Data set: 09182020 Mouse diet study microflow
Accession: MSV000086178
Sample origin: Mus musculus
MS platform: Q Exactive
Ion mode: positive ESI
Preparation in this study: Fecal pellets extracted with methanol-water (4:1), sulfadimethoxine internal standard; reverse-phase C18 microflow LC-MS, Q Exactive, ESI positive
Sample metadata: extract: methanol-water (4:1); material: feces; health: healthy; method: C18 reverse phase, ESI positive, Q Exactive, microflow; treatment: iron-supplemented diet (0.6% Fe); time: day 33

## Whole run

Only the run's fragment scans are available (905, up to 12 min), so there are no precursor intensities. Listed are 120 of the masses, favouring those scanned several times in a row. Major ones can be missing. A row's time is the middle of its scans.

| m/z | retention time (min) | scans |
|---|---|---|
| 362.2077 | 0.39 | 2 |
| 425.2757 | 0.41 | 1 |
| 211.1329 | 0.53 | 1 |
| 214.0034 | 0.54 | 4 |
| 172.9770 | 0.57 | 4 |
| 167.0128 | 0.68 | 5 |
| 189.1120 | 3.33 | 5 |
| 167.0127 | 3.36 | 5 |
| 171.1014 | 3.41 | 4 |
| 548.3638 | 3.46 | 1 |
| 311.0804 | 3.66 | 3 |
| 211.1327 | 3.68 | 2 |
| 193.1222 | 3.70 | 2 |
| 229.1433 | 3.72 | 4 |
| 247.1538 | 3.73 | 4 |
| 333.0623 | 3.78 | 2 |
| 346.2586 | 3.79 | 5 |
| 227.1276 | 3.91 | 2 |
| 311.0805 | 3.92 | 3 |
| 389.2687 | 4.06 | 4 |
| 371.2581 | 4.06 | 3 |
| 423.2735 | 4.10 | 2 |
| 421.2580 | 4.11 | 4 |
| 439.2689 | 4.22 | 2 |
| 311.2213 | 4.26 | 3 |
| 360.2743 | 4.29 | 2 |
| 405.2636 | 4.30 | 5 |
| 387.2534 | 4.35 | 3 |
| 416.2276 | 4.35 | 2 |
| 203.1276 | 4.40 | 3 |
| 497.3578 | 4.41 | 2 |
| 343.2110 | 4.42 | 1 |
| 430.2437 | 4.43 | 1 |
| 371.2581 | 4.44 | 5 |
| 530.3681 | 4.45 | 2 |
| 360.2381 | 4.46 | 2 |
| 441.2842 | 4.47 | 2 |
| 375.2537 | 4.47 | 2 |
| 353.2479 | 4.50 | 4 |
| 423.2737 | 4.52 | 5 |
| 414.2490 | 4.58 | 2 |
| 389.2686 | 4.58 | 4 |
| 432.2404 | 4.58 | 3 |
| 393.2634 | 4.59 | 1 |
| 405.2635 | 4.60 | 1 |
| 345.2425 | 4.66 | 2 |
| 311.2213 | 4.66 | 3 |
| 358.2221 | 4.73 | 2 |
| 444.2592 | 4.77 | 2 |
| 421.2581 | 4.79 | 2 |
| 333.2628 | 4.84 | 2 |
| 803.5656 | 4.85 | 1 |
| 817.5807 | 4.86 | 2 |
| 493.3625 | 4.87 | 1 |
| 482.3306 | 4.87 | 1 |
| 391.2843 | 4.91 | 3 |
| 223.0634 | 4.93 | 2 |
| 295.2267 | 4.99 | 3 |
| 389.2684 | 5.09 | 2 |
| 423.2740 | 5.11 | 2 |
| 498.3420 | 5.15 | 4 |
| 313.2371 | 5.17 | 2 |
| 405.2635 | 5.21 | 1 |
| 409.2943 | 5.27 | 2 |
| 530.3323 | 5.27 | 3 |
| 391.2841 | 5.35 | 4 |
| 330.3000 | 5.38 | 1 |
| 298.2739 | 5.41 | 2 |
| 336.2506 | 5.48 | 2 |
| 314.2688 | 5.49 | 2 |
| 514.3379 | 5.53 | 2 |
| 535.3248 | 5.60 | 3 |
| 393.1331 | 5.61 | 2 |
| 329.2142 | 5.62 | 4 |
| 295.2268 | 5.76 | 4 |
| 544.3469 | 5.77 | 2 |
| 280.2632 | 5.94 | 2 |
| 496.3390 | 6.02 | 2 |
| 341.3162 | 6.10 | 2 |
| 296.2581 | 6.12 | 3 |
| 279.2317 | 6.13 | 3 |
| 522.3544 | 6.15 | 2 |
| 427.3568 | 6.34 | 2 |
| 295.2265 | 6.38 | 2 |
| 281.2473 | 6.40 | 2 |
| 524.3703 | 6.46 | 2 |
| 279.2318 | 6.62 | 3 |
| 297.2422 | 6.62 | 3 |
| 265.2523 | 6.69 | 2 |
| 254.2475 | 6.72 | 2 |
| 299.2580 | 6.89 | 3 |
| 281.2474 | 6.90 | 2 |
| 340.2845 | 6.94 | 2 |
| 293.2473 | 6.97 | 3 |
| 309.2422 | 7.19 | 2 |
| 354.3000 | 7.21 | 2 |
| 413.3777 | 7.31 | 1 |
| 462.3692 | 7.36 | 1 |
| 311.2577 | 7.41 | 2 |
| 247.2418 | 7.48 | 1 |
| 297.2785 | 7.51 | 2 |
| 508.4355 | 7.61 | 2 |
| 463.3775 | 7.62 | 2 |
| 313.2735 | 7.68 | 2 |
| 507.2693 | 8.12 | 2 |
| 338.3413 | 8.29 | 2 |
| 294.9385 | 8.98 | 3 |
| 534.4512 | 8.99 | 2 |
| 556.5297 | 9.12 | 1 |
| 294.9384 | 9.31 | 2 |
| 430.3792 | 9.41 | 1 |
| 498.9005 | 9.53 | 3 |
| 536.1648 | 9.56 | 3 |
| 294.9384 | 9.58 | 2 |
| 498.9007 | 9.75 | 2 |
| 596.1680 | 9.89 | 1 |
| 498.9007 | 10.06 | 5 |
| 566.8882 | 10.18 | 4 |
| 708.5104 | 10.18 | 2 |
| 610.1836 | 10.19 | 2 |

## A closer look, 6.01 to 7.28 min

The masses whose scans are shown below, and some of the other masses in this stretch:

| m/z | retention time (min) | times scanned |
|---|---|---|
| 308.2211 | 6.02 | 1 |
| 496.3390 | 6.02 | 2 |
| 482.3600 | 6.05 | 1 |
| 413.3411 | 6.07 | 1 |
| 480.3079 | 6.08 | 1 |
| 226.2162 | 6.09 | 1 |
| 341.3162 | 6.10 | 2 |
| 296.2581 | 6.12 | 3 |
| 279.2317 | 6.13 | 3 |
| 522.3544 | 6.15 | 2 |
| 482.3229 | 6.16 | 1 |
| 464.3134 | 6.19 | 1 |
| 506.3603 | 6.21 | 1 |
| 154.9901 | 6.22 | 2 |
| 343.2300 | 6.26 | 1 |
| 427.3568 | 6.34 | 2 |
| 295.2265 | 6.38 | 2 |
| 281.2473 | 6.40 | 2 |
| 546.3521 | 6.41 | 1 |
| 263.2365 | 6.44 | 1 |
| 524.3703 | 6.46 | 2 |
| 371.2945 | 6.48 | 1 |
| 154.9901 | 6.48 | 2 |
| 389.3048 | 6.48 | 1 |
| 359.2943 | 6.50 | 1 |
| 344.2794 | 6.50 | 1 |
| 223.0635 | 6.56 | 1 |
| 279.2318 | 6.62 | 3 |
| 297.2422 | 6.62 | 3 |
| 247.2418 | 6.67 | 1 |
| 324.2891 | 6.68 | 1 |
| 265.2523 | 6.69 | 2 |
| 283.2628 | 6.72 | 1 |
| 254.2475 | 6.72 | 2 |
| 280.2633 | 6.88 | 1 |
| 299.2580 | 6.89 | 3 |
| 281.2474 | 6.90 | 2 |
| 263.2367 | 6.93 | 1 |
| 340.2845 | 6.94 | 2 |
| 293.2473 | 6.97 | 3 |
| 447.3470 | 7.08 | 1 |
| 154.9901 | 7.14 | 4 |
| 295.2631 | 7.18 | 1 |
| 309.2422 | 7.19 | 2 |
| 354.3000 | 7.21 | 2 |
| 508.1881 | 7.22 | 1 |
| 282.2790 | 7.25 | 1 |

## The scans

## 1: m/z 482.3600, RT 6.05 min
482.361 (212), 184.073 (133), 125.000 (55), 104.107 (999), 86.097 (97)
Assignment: Likely the lipid LPC O-16:0 (C24H52NO6P, [M+H]+).
Peak assignments: 482.361 = precursor; 184.073 = C5H15NO4P+; 125.000 = C2H6O4P+; 104.107 = C5H14NO+; 86.097 = C5H12N+

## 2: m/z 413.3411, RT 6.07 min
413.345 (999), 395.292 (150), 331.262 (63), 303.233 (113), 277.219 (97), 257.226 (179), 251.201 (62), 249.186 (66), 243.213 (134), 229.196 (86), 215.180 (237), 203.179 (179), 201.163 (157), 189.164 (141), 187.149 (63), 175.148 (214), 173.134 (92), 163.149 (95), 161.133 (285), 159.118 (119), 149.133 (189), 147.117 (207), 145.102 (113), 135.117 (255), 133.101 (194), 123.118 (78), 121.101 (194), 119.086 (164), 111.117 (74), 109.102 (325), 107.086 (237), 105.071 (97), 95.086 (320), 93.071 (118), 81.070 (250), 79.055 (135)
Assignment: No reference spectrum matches. Tentative formulas, best first: C28H45O2+, score 0.82. Assuming C28H45O2+: assigned product ions: 303.233 C20H31O2+, 257.226 C19H29+, 251.201 C16H27O2+, 249.186 C16H25O2+, 229.196 C17H25+, 215.180 C16H23+, 203.179 C15H23+, 189.164 C14H21+, 187.149 C14H19+, 175.148 C13H19+, 173.134 C13H17+, 163.149 C12H19+, 161.133 C12H17+, 159.118 C12H15+, 149.133 C11H17+, 145.102 C11H13+, 123.118 C9H15+, 119.086 C9H11+, 111.117 C8H15+, 109.102 C8H13+, 107.086 C8H11+, 105.071 C8H9+, 95.086 C7H11+, 93.071 C7H9+, 81.070 C6H9+, 79.055 C6H7+.

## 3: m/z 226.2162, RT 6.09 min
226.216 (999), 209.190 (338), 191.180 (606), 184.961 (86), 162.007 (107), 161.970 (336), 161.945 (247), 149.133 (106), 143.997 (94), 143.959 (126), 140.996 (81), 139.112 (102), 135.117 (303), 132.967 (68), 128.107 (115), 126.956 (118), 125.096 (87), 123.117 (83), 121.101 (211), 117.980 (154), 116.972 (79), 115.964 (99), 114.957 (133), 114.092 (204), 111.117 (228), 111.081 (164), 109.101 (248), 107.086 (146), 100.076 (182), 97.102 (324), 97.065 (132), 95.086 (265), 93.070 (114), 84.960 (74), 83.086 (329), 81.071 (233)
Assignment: Tentatively the lipid FA 14:1 amide (C14H27NO, [M+H]+).
Peak assignments: 226.216 = precursor; 209.190 = C14H25O+ (loss of NH3); 191.180 = C14H23+ (loss of H2O + NH3); 149.133 = C11H17+; 139.112 = C9H15O+ (loss of C5H13N); 128.107 = C7H14NO+ (loss of C7H14); 125.096 = C8H13O+; 123.117 = C9H15+; 114.092 = C6H12NO+; 111.117 = C8H15+; 111.081 = C7H11O+; 109.101 = C8H13+; 107.086 = C8H11+; 100.076 = C5H10NO+; 97.102 = C7H13+; 97.065 = C6H9O+; 95.086 = C7H11+; 93.070 = C7H9+; 83.086 = C6H11+; 81.071 = C6H9+

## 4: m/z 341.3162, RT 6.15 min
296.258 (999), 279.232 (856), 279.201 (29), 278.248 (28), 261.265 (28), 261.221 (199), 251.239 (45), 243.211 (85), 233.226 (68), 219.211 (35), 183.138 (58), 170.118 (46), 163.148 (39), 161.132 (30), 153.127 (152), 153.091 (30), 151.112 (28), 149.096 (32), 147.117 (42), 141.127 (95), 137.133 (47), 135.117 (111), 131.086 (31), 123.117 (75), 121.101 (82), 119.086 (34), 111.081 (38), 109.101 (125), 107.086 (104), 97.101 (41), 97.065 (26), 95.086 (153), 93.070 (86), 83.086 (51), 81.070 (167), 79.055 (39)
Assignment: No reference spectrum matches. Tentative formulas, best first: C20H41N2O2+, score 0.22. Precursor loses C2H7N to 296.258. By mass alone: 141.127 C9H17O+, 123.117 C9H15+, 109.101 C8H13+, 107.086 C8H11+, 95.086 C7H11+, 93.070 C7H9+, 81.070 C6H9+.

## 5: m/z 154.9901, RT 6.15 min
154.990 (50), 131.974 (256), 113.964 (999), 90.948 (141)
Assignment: Reads as iron adduct ion (FeC4H7N2O+).

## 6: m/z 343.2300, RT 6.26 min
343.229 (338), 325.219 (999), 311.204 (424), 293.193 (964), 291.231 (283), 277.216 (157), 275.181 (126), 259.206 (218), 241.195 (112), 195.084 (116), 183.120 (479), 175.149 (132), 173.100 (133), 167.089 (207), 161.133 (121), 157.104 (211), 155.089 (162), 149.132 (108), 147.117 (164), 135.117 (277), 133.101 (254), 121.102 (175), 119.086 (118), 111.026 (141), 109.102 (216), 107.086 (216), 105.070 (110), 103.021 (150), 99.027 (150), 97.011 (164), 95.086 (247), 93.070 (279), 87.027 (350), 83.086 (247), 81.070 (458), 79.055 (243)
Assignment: Ion formula probably C19H35O3S+.
Peak assignments: 343.229 = precursor; 311.204 = C18H31O2S+ (loss of CH4O); 293.193 = C18H29OS+; 259.206 = C18H27O+; 241.195 = C18H25+; 183.120 = C11H19S+; 175.149 = C13H19+; 173.100 = C9H17OS+; 167.089 = C10H15S+; 161.133 = C12H17+; 157.104 = C9H17S+; 155.089 = C9H15S+; 149.132 = C11H17+; 119.086 = C9H11+; 111.026 = C6H7S+; 109.102 = C8H13+; 107.086 = C8H11+; 105.070 = C8H9+; 103.021 = C4H7OS+; 99.027 = C5H7S+; 97.011 = C5H5S+; 95.086 = C7H11+; 93.070 = C7H9+; 87.027 = C4H7S+; 83.086 = C6H11+; 81.070 = C6H9+; 79.055 = C6H7+

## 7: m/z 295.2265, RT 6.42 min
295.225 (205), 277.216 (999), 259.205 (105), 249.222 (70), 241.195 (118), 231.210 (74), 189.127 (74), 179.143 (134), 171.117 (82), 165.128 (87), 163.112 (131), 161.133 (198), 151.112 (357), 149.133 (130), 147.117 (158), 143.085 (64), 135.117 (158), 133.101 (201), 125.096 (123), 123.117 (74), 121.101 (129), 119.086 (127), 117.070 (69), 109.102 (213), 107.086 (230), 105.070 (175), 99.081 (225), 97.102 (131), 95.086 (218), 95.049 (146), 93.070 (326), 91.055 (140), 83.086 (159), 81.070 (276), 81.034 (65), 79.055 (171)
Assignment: Likely formula C18H30O3 ([M+H]+, ion C18H31O3+). Class: Fatty Acyls.
Peak assignments: 295.225 = precursor; 277.216 = C18H29O2+ (loss of H2O); 259.205 = C18H27O+ (loss of 2 H2O); 249.222 = C17H29O+ (loss of CH2O2); 241.195 = C18H25+ (loss of 3 H2O); 179.143 = C12H19O+; 165.128 = C11H17O+; 163.112 = C11H15O+; 161.133 = C12H17+; 151.112 = C10H15O+; 149.133 = C11H17+; 143.085 = C11H11+; 125.096 = C8H13O+; 123.117 = C9H15+; 119.086 = C9H11+; 117.070 = C9H9+; 109.102 = C8H13+; 107.086 = C8H11+; 105.070 = C8H9+; 99.081 = C6H11O+; 97.102 = C7H13+; 95.086 = C7H11+; 95.049 = C6H7O+; 93.070 = C7H9+; 91.055 = C7H7+; 83.086 = C6H11+; 81.070 = C6H9+; 81.034 = C5H5O+; 79.055 = C6H7+

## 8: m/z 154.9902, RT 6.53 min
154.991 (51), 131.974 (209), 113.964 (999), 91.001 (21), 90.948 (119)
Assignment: Likely inorganic or metal-containing ion.

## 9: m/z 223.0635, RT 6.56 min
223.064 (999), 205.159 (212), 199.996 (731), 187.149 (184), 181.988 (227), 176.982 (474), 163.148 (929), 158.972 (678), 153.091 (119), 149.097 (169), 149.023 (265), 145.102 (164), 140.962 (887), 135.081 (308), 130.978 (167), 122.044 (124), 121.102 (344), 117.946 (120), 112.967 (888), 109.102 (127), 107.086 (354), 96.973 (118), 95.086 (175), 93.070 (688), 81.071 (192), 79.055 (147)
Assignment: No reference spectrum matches. Formula: undetermined. By mass alone: 135.081 C9H11O+, 107.086 C8H11+, 95.086 C7H11+, 93.070 C7H9+.

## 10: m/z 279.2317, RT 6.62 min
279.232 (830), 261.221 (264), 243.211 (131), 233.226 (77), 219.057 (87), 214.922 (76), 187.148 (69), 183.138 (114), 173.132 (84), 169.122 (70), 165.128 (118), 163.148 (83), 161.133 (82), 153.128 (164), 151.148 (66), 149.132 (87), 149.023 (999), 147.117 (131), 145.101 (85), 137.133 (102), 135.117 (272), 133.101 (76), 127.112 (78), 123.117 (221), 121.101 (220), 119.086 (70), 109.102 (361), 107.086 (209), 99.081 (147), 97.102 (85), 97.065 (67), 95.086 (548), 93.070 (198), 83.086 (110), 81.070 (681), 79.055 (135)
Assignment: Ion formula C18H31O2+; adduct and structure open.
Peak assignments: 279.232 = precursor; 261.221 = C18H29O+ (loss of H2O); 243.211 = C18H27+ (loss of 2 H2O); 183.138 = C11H19O2+ (loss of C7H12); 169.122 = C10H17O2+; 165.128 = C11H17O+; 163.148 = C12H19+; 161.133 = C12H17+; 153.128 = C10H17O+; 151.148 = C11H19+; 149.132 = C11H17+; 145.101 = C11H13+; 137.133 = C10H17+; 127.112 = C8H15O+; 123.117 = C9H15+; 119.086 = C9H11+; 109.102 = C8H13+; 107.086 = C8H11+; 99.081 = C6H11O+; 97.102 = C7H13+; 97.065 = C6H9O+; 95.086 = C7H11+; 93.070 = C7H9+; 83.086 = C6H11+; 81.070 = C6H9+; 79.055 = C6H7+

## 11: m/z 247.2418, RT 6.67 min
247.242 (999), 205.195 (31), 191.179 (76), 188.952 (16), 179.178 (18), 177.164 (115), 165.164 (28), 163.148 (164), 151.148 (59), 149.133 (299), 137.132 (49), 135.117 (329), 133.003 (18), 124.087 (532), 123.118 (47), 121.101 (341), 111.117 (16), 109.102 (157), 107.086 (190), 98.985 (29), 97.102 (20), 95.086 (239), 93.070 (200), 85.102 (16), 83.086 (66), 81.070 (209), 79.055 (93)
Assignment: Ion formula C18H31+; adduct and structure open.
Peak assignments: 247.242 = precursor; 205.195 = C15H25+ (loss of C3H6); 191.179 = C14H23+ (loss of C4H8); 177.164 = C13H21+ (loss of C5H10); 165.164 = C12H21+ (loss of C6H10); 163.148 = C12H19+ (loss of C6H12); 151.148 = C11H19+ (loss of C7H12); 149.133 = C11H17+ (loss of C7H14); 137.132 = C10H17+; 123.118 = C9H15+; 109.102 = C8H13+; 107.086 = C8H11+; 95.086 = C7H11+; 93.070 = C7H9+; 83.086 = C6H11+; 81.070 = C6H9+; 79.055 = C6H7+

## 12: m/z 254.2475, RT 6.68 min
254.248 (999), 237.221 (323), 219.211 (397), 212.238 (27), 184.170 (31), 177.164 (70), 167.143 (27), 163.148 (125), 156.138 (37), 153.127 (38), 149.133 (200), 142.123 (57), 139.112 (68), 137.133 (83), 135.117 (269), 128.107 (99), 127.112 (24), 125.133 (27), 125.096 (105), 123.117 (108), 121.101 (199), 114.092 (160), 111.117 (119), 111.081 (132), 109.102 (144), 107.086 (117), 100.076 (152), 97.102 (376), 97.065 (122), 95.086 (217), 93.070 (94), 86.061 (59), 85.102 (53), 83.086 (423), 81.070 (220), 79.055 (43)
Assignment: Likely formula C16H31NO ([M+H]+, ion C16H32NO+). Class: Fatty Acyls.
Peak assignments: 254.248 = precursor; 237.221 = C16H29O+ (loss of NH3); 219.211 = C16H27+ (loss of H2O + NH3); 212.238 = C14H30N+ (loss of C2H2O); 184.170 = C11H22NO+ (loss of C5H10); 177.164 = C13H21+; 167.143 = C11H19O+ (loss of C5H13N); 156.138 = C9H18NO+ (loss of C7H14); 153.127 = C10H17O+; 142.123 = C8H16NO+; 139.112 = C9H15O+; 137.133 = C10H17+; 128.107 = C7H14NO+; 127.112 = C8H15O+; 125.133 = C9H17+; 125.096 = C8H13O+; 123.117 = C9H15+; 114.092 = C6H12NO+; 111.117 = C8H15+; 111.081 = C7H11O+; 109.102 = C8H13+; 107.086 = C8H11+; 100.076 = C5H10NO+; 97.102 = C7H13+; 97.065 = C6H9O+; 95.086 = C7H11+; 93.070 = C7H9+; 86.061 = C4H8NO+; 85.102 = C6H13+; 83.086 = C6H11+; 81.070 = C6H9+; 79.055 = C6H7+

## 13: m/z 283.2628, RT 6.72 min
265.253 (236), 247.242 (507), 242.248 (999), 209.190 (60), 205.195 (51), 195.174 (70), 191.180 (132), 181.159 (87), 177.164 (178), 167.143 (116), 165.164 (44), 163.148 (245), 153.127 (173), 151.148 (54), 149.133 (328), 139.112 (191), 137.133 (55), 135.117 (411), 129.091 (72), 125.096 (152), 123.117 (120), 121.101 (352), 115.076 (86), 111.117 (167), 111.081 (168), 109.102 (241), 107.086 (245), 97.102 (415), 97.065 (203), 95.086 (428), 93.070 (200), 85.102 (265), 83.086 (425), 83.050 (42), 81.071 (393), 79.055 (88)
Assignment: Ion formula C18H35O2+; adduct and structure open.
Peak assignments: 265.253 = C18H33O+ (loss of H2O); 247.242 = C18H31+ (loss of 2 H2O); 209.190 = C14H25O+ (loss of C4H10O); 205.195 = C15H25+; 195.174 = C13H23O+ (loss of C5H12O); 181.159 = C12H21O+; 167.143 = C11H19O+; 165.164 = C12H21+; 153.127 = C10H17O+; 151.148 = C11H19+; 149.133 = C11H17+; 139.112 = C9H15O+; 137.133 = C10H17+; 129.091 = C7H13O2+; 125.096 = C8H13O+; 123.117 = C9H15+; 115.076 = C6H11O2+; 111.117 = C8H15+; 111.081 = C7H11O+; 109.102 = C8H13+; 107.086 = C8H11+; 97.102 = C7H13+; 97.065 = C6H9O+; 95.086 = C7H11+; 93.070 = C7H9+; 85.102 = C6H13+; 83.086 = C6H11+; 83.050 = C5H7O+; 81.071 = C6H9+; 79.055 = C6H7+

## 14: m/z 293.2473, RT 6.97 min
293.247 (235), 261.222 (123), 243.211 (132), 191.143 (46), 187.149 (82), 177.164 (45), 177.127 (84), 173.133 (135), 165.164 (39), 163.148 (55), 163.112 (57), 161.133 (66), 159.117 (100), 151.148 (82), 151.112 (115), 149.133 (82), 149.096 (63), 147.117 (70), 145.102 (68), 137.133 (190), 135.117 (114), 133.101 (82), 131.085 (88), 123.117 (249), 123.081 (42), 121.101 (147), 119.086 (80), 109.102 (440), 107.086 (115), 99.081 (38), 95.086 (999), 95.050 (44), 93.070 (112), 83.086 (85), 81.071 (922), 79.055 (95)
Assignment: Tentatively the lipid FA 18:3 methyl ester (C19H32O2, [M+H]+).
Peak assignments: 293.247 = precursor; 261.222 = C18H29O+ (loss of CH4O); 243.211 = C18H27+; 191.143 = C13H19O+; 177.164 = C13H21+; 177.127 = C12H17O+; 163.148 = C12H19+; 163.112 = C11H15O+; 161.133 = C12H17+; 159.117 = C12H15+; 151.148 = C11H19+; 151.112 = C10H15O+; 149.133 = C11H17+; 149.096 = C10H13O+; 145.102 = C11H13+; 137.133 = C10H17+; 131.085 = C10H11+; 123.117 = C9H15+; 123.081 = C8H11O+; 119.086 = C9H11+; 109.102 = C8H13+; 107.086 = C8H11+; 95.086 = C7H11+; 95.050 = C6H7O+; 93.070 = C7H9+; 83.086 = C6H11+; 81.071 = C6H9+; 79.055 = C6H7+

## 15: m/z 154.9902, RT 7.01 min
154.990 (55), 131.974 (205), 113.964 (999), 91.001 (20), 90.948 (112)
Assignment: Likely inorganic or metal-containing ion.

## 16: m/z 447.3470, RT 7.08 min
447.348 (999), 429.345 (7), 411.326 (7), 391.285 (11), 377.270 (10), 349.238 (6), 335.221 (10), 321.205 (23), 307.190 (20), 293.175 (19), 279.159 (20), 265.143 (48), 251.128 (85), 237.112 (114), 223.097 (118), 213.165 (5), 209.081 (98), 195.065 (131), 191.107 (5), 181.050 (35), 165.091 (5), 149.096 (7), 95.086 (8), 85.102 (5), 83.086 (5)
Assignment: Ion formula probably C28H47O4+.
Peak assignments: 447.348 = precursor; 411.326 = C28H43O2+ (loss of 2 H2O); 391.285 = C24H39O4+ (loss of C4H8); 377.270 = C23H37O4+ (loss of C5H10); 349.238 = C21H33O4+ (loss of C7H14); 293.175 = C17H25O4+; 279.159 = C16H23O4+; 265.143 = C15H21O4+; 251.128 = C14H19O4+; 237.112 = C13H17O4+; 223.097 = C12H15O4+; 213.165 = C16H21+; 209.081 = C11H13O4+; 195.065 = C10H11O4+; 181.050 = C9H9O4+; 149.096 = C10H13O+; 95.086 = C7H11+; 85.102 = C6H13+

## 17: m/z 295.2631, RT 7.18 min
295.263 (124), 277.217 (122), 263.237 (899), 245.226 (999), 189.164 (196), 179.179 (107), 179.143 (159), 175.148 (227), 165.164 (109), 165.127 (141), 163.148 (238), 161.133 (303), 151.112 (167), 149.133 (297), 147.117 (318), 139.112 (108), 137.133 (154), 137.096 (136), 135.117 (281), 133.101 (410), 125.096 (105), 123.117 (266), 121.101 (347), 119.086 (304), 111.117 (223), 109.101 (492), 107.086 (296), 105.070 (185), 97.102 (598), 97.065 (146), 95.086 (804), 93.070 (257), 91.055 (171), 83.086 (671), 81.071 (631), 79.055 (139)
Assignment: Likely formula C19H34O2 ([M+H]+, ion C19H35O2+).
Peak assignments: 295.263 = precursor; 263.237 = C18H31O+ (loss of CH4O); 245.226 = C18H29+; 179.179 = C13H23+; 179.143 = C12H19O+; 165.164 = C12H21+; 165.127 = C11H17O+; 163.148 = C12H19+; 161.133 = C12H17+; 151.112 = C10H15O+; 149.133 = C11H17+; 139.112 = C9H15O+; 137.133 = C10H17+; 137.096 = C9H13O+; 125.096 = C8H13O+; 123.117 = C9H15+; 119.086 = C9H11+; 111.117 = C8H15+; 109.101 = C8H13+; 107.086 = C8H11+; 105.070 = C8H9+; 97.102 = C7H13+; 97.065 = C6H9O+; 95.086 = C7H11+; 93.070 = C7H9+; 91.055 = C7H7+; 83.086 = C6H11+; 81.071 = C6H9+; 79.055 = C6H7+

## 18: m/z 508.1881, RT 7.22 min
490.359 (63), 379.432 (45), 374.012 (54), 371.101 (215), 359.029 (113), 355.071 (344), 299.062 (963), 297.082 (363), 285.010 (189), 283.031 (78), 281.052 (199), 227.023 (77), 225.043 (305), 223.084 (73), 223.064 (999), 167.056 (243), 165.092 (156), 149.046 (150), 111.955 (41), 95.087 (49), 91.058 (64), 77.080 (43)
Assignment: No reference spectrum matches. Formula: undetermined. By mass alone: 165.092 C10H13O2+, 149.046 C6H5N4O+.

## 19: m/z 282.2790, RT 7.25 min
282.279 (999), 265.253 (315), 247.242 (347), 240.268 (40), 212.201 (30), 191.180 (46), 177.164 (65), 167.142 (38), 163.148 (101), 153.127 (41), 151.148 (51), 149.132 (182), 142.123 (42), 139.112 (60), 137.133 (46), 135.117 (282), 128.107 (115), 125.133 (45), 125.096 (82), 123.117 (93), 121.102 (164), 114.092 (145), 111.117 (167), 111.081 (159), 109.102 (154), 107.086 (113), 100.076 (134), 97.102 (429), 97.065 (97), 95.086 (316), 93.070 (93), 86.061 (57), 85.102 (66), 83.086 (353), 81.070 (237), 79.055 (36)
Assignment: Tentatively the lipid FA 18:1 amide (C18H35NO, [M+H]+).
Peak assignments: 282.279 = precursor; 265.253 = C18H33O+ (loss of NH3); 247.242 = C18H31+ (loss of H2O + NH3); 240.268 = C16H34N+ (loss of C2H2O); 212.201 = C13H26NO+ (loss of C5H10); 153.127 = C10H17O+; 151.148 = C11H19+; 149.132 = C11H17+; 142.123 = C8H16NO+; 139.112 = C9H15O+; 137.133 = C10H17+; 128.107 = C7H14NO+; 125.133 = C9H17+; 125.096 = C8H13O+; 123.117 = C9H15+; 114.092 = C6H12NO+; 111.117 = C8H15+; 111.081 = C7H11O+; 109.102 = C8H13+; 107.086 = C8H11+; 100.076 = C5H10NO+; 97.102 = C7H13+; 97.065 = C6H9O+; 95.086 = C7H11+; 93.070 = C7H9+; 86.061 = C4H8NO+; 85.102 = C6H13+; 83.086 = C6H11+; 81.070 = C6H9+; 79.055 = C6H7+

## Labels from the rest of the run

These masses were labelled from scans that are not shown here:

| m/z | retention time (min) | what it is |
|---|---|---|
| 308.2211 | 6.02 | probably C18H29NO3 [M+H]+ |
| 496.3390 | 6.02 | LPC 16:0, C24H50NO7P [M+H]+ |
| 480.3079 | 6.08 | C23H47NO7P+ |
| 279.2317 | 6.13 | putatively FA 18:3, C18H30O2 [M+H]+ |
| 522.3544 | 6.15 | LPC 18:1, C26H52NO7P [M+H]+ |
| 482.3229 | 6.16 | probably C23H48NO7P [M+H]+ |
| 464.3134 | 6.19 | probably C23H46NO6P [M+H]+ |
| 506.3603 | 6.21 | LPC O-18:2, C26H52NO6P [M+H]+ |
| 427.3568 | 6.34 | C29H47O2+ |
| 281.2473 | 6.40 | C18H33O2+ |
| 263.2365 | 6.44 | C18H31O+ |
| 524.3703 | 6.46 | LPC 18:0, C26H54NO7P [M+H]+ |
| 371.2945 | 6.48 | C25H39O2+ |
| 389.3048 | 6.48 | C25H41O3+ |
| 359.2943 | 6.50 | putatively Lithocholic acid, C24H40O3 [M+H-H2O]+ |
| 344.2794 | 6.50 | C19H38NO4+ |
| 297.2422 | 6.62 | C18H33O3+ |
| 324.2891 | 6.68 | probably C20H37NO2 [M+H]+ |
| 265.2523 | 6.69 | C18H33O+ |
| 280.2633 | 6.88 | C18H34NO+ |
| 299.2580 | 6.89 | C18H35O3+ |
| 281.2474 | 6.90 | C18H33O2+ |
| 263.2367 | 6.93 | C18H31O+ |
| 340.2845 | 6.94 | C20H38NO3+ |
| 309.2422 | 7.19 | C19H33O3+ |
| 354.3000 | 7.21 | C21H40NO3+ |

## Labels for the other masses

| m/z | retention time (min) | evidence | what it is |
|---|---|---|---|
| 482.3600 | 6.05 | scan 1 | likely LPC O-16:0, C24H52NO6P [M+H]+ |
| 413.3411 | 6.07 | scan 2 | unknown |
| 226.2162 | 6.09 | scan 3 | tentatively FA 14:1 amide, C14H27NO [M+H]+ |
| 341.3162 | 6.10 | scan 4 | unknown |
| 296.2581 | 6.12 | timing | probably [M+NH4]+ of the molecule that gives 279.2317 (putatively FA 18:3) |
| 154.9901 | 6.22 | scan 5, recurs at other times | probably an iron adduct ion (perhaps background, or a peak's tail) |
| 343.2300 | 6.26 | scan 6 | tentatively C19H35O3S+ |
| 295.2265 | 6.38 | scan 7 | probably C18H30O3 [M+H]+ |
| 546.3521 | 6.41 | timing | probably [M+Na]+ of the molecule that gives 524.3703 (LPC 18:0) |
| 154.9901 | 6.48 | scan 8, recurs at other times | probably an inorganic or metal-containing ion (perhaps background, or a peak's tail) |
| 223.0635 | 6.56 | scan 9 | unknown |
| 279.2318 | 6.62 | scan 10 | C18H31O2+ |
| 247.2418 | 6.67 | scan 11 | C18H31+ |
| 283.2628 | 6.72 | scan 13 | C18H35O2+ |
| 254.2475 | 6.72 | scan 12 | probably C16H31NO [M+H]+ |
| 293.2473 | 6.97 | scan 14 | tentatively FA 18:3 methyl ester, C19H32O2 [M+H]+ |
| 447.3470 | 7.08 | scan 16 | tentatively C28H47O4+ |
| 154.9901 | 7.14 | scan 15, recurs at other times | probably an inorganic or metal-containing ion (perhaps background, or a peak's tail) |
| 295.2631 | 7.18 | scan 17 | probably C19H34O2 [M+H]+ |
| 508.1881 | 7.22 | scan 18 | unknown |
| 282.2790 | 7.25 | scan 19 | tentatively FA 18:1 amide, C18H35NO [M+H]+, usually a lab contaminant |

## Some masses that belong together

- At 6.13 min, 2 masses probably come from one molecule, putatively FA 18:3 (C18H30O2): 279.2317 [M+H]+ and 296.2581 [M+NH4]+.
- At 6.46 min, 2 masses probably come from one molecule, LPC 18:0 (C26H54NO7P): 524.3703 [M+H]+ and 546.3521 [M+Na]+.